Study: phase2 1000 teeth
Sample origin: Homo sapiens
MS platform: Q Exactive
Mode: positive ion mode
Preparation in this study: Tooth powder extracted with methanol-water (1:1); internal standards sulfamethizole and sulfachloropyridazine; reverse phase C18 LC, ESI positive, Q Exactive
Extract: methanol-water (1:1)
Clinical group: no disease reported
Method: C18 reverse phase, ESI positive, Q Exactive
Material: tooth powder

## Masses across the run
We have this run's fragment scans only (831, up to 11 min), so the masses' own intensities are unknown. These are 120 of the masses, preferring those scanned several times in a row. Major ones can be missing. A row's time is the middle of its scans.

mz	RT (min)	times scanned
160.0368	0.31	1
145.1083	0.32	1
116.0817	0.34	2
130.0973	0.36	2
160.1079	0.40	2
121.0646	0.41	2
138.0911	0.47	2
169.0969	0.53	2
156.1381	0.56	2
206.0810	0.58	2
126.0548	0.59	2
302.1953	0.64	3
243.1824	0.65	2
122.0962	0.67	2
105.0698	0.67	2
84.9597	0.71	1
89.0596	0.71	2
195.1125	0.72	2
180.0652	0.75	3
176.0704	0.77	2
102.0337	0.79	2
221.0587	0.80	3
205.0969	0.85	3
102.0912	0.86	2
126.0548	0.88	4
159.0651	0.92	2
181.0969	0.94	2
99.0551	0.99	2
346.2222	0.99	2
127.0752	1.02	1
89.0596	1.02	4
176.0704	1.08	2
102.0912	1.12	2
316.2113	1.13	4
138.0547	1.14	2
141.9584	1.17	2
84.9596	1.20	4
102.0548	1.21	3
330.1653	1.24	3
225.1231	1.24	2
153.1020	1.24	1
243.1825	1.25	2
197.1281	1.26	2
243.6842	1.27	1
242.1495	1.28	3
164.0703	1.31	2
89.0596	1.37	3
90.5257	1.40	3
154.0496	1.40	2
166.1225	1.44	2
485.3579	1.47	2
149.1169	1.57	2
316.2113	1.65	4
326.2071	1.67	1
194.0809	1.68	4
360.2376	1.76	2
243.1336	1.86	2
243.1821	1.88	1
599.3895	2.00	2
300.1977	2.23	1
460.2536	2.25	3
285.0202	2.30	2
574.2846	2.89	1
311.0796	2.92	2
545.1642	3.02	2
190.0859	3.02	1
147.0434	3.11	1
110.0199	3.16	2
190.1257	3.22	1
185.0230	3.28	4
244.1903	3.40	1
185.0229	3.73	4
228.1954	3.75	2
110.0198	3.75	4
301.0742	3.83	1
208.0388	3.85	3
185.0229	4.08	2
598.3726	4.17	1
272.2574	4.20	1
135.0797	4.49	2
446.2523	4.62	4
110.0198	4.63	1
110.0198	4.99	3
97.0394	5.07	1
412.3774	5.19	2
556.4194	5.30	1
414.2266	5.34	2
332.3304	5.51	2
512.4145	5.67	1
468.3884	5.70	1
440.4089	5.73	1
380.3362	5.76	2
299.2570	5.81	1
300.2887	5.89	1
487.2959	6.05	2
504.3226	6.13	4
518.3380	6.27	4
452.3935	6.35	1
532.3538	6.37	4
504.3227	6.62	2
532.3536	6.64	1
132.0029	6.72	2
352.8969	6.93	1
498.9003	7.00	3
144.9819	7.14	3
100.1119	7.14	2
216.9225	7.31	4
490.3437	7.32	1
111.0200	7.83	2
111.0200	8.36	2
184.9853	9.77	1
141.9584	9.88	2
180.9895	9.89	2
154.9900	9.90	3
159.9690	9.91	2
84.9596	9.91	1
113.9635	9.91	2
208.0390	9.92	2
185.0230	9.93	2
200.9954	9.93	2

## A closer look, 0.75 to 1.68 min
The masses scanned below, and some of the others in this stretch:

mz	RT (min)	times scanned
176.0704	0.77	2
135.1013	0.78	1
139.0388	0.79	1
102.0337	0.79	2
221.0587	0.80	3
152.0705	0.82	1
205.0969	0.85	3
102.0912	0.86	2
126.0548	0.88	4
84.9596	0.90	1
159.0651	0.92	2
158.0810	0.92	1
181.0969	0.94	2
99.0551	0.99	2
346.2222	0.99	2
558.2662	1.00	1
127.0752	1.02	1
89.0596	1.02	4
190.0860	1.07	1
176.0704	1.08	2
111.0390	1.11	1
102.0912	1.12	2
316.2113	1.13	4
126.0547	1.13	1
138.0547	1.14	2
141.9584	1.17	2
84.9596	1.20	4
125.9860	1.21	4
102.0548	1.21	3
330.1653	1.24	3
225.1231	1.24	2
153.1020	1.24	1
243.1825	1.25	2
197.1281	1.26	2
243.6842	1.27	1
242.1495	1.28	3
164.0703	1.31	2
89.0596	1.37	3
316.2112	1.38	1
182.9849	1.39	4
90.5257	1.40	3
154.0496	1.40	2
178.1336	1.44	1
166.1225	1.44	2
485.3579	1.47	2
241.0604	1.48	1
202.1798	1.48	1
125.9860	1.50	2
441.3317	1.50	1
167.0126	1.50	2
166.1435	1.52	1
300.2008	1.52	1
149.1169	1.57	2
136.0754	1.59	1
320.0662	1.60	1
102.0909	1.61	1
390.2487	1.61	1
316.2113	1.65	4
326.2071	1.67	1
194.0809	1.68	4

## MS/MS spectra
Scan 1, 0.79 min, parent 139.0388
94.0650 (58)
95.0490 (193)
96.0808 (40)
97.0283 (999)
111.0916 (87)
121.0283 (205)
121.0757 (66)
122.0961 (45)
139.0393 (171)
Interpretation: Ion formula probably C7H7O3+. Possibly formed in the source. (p = 0.65).
Assigned peaks:
m/z 139.0393 precursor
m/z 121.0283 C7H5O2+ (H2O lost)
m/z 97.0283 C5H5O2+ (C2H2O lost)
m/z 95.0490 C6H7O+ (CO2 lost)

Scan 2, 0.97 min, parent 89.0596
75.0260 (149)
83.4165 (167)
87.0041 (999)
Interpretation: Composition C4H9O2+; not identified further. This scan alone may not settle the call.

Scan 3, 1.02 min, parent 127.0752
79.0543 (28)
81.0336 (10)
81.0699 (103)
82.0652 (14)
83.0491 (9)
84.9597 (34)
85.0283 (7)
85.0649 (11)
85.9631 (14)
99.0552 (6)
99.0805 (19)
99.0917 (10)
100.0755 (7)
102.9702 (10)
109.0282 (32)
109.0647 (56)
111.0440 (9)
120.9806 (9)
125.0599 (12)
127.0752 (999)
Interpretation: Ion C7H11O2+, likely [M+H]+ of C7H10O2; structure open. (p = 0.76).
Possible structures for C7H10O2 [M+H]+ (probability):
6-heptynoic acid, C#CCCCCC(=O)O: 5%
1-Cyclohexene-1-carboxylic acid, O=C(O)C1=CCCCC1: 5%
something else: 90%
Assigned peaks:
m/z 127.0752 precursor
m/z 111.0440 C6H7O2+ (CH4 lost)
m/z 109.0647 C7H9O+ (H2O lost)
m/z 99.0805 C6H11O+ (CO lost)
m/z 85.0649 C5H9O+ (C2H2O lost)
m/z 85.0283 C4H5O2+ (C3H6 lost)
m/z 83.0491 C5H7O+ (C2H4O lost)
m/z 81.0699 C6H9+ (CH2O2 lost)
m/z 81.0336 C5H5O+ (C2H6O lost)
m/z 79.0543 C6H7+ (CH4O2 lost)

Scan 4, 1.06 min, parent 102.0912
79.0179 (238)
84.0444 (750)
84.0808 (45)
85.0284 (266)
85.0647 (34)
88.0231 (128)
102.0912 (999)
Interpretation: Composition C5H12NO+; not identified further.

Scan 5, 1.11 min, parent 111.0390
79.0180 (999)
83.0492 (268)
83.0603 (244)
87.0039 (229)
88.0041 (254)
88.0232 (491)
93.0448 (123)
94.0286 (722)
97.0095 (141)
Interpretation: Unassigned.

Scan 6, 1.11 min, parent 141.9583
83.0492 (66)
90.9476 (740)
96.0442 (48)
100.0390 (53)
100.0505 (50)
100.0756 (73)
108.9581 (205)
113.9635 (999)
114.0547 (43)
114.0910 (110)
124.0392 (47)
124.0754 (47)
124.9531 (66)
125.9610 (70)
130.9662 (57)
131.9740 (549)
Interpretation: Likely iron adduct ion: FeC3H4NO2+. (p = 0.97)

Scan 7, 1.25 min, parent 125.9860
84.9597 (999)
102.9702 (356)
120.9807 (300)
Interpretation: Likely calcium adduct ion: CaC3H4NO2+. (p = 0.65)

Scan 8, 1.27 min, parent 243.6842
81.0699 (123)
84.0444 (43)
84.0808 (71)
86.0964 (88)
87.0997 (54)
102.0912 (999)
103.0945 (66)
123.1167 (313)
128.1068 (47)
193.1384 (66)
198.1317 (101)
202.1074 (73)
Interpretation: Unknown.

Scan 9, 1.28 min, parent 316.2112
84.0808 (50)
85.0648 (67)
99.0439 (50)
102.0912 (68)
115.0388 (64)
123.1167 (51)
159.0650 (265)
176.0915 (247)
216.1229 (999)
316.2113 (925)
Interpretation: Tentatively COC(=O)CCC(=O)OCCN1C(C)(C)CC(O)CC1(C)C (C16H29NO5, [M+H]+). (p = 0.66).
Possible structures for C16H29NO5 [M+H]+ (probability):
COC(=O)CCC(=O)OCCN1C(C)(C)CC(O)CC1(C)C: 66%
C=C(CC(=O)OC)OOCCN1C(C)(C)CC(O)CC1(C)C: 6%
COC(=O)CCC(=O)OCCN1C(C)(C)CCC(O)C1(C)C: 3%
something else: 25%
Assigned peaks:
m/z 316.2113 precursor
m/z 216.1229 C10H18NO4+ (C6H12O lost)
m/z 176.0915 C7H14NO4+ (C9H16O lost)
m/z 159.0650 C7H11O4+ (C9H19NO lost)
m/z 123.1167 C9H15+ (C7H15NO5 lost)
m/z 115.0388 C5H7O3+
m/z 102.0912 C5H12NO+
m/z 99.0439 C5H7O2+
m/z 85.0648 C5H9O+
m/z 84.0808 C5H10N+

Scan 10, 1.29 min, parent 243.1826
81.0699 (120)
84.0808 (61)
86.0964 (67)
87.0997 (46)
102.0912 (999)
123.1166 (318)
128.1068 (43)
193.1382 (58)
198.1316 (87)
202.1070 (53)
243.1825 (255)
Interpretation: By mass alone: 123.1166 C9H15+, 102.0912 C5H12NO+, 86.0964 C5H12N+, 84.0808 C5H10N+, 81.0699 C6H9+.

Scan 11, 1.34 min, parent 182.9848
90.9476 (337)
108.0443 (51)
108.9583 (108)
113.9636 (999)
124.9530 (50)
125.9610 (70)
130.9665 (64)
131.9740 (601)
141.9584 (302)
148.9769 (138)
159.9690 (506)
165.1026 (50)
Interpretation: Likely iron adduct ion: FeC5H7N2O2+. (p = 0.91)

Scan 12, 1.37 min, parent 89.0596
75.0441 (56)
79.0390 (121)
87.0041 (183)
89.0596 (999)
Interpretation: Ion C4H9O2+, likely [M+H]+ of C4H8O2; structure open.

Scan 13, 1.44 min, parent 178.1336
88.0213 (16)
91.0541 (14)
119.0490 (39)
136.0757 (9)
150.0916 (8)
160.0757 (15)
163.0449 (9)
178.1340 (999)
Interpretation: Ion formula probably C10H16N3+. Another ion of the same compound would help confirm this.

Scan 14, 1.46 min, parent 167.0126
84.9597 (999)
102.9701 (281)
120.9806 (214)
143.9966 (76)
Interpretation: Likely inorganic or metal-containing ion. (p = 0.80)

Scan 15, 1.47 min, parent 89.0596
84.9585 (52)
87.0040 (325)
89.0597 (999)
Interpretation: Ion formula probably C4H9O2+. This scan alone may not settle the call.

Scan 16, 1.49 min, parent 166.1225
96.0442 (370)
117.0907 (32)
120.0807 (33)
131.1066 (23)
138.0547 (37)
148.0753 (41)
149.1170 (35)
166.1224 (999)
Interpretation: Ion formula probably C10H16NO+. (p = 0.58).
Assigned peaks:
m/z 166.1224 precursor
m/z 120.0807 C8H10N+ (C2H6O lost)
m/z 96.0442 C5H6NO+ (C5H10 lost)

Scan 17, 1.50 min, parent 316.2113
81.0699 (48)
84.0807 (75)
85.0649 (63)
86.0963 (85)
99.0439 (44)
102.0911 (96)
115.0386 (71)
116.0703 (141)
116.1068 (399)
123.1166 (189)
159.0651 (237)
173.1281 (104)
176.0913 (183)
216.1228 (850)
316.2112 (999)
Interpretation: Tentatively COC(=O)CCC(=O)OCCN1C(C)(C)CC(O)CC1(C)C (C16H29NO5, [M+H]+). (p = 0.67).
Possible structures for C16H29NO5 [M+H]+ (probability):
COC(=O)CCC(=O)OCCN1C(C)(C)CC(O)CC1(C)C: 67%
C=C(CC(=O)OC)OOCCN1C(C)(C)CC(O)CC1(C)C: 7%
COC(=O)CCC(=O)OCCN1C(C)(C)CCC(O)C1(C)C: 3%
something else: 23%
Assigned peaks:
m/z 316.2112 precursor
m/z 216.1228 C10H18NO4+ (C6H12O lost)
m/z 176.0913 C7H14NO4+ (C9H16O lost)
m/z 159.0651 C7H11O4+ (C9H19NO lost)
m/z 123.1166 C9H15+ (C7H15NO5 lost)
m/z 116.1068 C6H14NO+
m/z 116.0703 C5H10NO2+
m/z 115.0386 C5H7O3+
m/z 102.0911 C5H12NO+
m/z 99.0439 C5H7O2+
m/z 86.0963 C5H12N+
m/z 85.0649 C5H9O+
m/z 84.0807 C5H10N+
m/z 81.0699 C6H9+

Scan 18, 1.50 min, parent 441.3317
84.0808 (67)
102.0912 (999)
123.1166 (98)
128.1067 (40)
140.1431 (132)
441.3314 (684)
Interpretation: Ion C24H45N2O5+, likely [M+H]+ of C24H44N2O5; structure open. (p = 0.90). Likely class: Piperidines.
Possible structures for C24H44N2O5 [M+H]+ (probability):
CC1(C)CC(OC(=O)CCC(=O)OC2CC(C)(C)N(CCO)C(C)(C)C2)CC(C)(C)N1 (in silico): 16%
something else: 84%
Assigned peaks:
m/z 441.3314 precursor
m/z 140.1431 C9H18N+
m/z 128.1067 C7H14NO+
m/z 123.1166 C9H15+
m/z 102.0912 C5H12NO+
m/z 84.0808 C5H10N+

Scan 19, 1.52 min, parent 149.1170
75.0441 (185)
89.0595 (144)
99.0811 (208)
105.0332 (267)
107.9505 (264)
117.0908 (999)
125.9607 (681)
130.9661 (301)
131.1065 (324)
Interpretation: Losses from the precursor: H2O to 131.1065, CH4O to 117.0908. By mass alone: 89.0595 C4H9O2+, 75.0441 C3H7O2+.

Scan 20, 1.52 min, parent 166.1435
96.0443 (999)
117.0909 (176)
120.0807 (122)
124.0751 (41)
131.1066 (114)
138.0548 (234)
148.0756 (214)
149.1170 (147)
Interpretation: Ion C7H20NO3+, likely [M+NH4]+ of C7H16O3; structure open.

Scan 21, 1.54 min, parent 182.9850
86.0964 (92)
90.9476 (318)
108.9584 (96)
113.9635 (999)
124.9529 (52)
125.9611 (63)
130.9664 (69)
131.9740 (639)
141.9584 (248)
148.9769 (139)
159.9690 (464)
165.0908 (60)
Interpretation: Likely iron adduct ion: FeC5H7N2O2+. (p = 0.91)

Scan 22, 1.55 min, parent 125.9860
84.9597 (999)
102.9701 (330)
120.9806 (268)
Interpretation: Likely calcium adduct ion: CaC3H4NO2+. (p = 0.65)

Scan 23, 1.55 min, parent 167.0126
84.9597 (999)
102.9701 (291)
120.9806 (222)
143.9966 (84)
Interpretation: Likely inorganic or metal-containing ion. (p = 0.80)

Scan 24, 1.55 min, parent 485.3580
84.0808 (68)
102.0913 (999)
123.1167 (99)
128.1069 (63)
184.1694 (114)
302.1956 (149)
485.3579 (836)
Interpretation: [M+H]+ of C26H48N2O6, probably CC1(C)CC(OC(=O)CCC(=O)OC2CC(C)(C)N(CCO)C(C)(C)C2)CC(C)(C)N1CCO. (p = 0.72). Likely class: Piperidines.
Possible structures for C26H48N2O6 [M+H]+ (probability):
CC1(C)CC(OC(=O)CCC(=O)OC2CC(C)(C)N(CCO)C(C)(C)C2)CC(C)(C)N1CCO: 72%
CCON1C(C)(C)CC(OC(=O)CCC(=O)OC2CC(C)(C)N(OCC)C(C)(C)C2)CC1(C)C: 4%
something else: 24%
Assigned peaks:
m/z 485.3579 precursor
m/z 302.1956 C15H28NO5+ (*OC(=O)CCC(=O)OC1CC(C)(C)N(CCO)C(C)(C)C1)
m/z 184.1694 C11H22NO+ (*C1CC(C)(C)N(CCO)C(C)(C)C1)
m/z 128.1069 C7H14NO+
m/z 123.1167 C9H15+
m/z 102.0913 C5H12NO+
m/z 84.0808 C5H10N+ tetrahydropyridinium (piperidine type)

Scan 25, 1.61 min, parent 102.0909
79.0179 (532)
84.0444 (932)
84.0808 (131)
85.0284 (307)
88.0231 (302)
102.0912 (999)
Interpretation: Composition C5H12NO+; not identified further. Possibly formed in the source.

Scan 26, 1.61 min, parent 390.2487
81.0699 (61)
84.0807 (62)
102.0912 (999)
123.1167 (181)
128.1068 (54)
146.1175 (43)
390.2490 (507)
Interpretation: Ion C19H36NO7+, likely [M+H]+ of C19H35NO7; structure open. (p = 0.70).
Assigned peaks:
m/z 390.2490 precursor
m/z 146.1175 C7H16NO2+
m/z 128.1068 C7H14NO+
m/z 123.1167 C9H15+
m/z 102.0912 C5H12NO+
m/z 84.0807 C5H10N+
m/z 81.0699 C6H9+

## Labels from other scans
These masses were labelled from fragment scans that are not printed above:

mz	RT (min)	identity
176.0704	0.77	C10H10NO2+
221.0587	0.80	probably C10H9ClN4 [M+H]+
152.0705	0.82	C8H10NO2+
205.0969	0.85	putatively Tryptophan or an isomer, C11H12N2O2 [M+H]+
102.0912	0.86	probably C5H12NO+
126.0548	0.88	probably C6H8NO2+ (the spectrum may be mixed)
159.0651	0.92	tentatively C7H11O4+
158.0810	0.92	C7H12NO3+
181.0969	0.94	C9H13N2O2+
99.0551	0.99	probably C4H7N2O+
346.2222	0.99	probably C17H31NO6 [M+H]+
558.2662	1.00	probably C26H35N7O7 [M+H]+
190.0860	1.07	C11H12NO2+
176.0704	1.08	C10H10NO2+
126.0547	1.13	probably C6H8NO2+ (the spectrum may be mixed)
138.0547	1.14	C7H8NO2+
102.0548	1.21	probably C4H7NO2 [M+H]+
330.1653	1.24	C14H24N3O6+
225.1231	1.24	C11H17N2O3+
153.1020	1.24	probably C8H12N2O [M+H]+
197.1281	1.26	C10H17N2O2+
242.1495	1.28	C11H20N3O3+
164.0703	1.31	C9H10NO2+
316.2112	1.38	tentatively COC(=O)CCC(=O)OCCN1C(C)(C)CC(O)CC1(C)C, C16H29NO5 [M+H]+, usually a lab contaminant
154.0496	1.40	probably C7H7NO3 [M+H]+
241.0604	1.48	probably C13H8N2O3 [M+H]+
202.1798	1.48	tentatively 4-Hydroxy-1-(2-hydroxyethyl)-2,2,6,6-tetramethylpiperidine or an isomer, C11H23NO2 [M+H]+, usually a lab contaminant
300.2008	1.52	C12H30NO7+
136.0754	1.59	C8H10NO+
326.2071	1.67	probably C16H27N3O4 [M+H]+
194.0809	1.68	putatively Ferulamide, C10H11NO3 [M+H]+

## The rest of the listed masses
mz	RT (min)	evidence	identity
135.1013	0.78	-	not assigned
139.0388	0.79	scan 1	tentatively C7H7O3+
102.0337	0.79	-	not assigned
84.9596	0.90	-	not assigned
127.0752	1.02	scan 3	probably C7H10O2 [M+H]+
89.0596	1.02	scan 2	probably C4H9O2+
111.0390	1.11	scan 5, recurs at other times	not assigned (perhaps background, or a peak's tail)
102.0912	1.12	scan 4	probably C5H12NO+
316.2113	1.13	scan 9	tentatively COC(=O)CCC(=O)OCCN1C(C)(C)CC(O)CC1(C)C, C16H29NO5 [M+H]+, usually a lab contaminant
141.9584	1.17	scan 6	probably an iron adduct ion
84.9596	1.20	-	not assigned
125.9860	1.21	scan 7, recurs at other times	probably a calcium adduct ion (perhaps background, or a peak's tail)
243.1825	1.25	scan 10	not assigned
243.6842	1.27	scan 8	not assigned
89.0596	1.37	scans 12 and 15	probably C4H8O2 [M+H]+
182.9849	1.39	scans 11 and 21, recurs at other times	probably an iron adduct ion (perhaps background, or a peak's tail)
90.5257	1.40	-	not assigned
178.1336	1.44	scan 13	tentatively C10H16N3+
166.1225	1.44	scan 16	tentatively C10H16NO+
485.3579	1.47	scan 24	likely CC1(C)CC(OC(=O)CCC(=O)OC2CC(C)(C)N(CCO)C(C)(C)C2)CC(C)(C)N1CCO, C26H48N2O6 [M+H]+, usually a lab contaminant
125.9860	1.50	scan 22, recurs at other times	probably a calcium adduct ion (perhaps background, or a peak's tail)
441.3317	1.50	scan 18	probably C24H44N2O5 [M+H]+
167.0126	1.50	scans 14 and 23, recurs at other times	probably an inorganic or metal-containing ion (perhaps background, or a peak's tail)
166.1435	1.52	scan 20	probably C7H16O3 [M+NH4]+
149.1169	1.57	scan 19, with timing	probably [M+H]+ of the molecule that gives 166.1435 (C7H16O3)
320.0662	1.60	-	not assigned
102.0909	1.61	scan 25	probably C5H12NO+
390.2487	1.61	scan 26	probably C19H35NO7 [M+H]+
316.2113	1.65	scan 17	tentatively COC(=O)CCC(=O)OCCN1C(C)(C)CC(O)CC1(C)C, C16H29NO5 [M+H]+, usually a lab contaminant

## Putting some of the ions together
- At 1.52 min, 2 masses probably come from one molecule, C7H16O3: 166.1435 [M+NH4]+ and 149.1169 [M+H]+.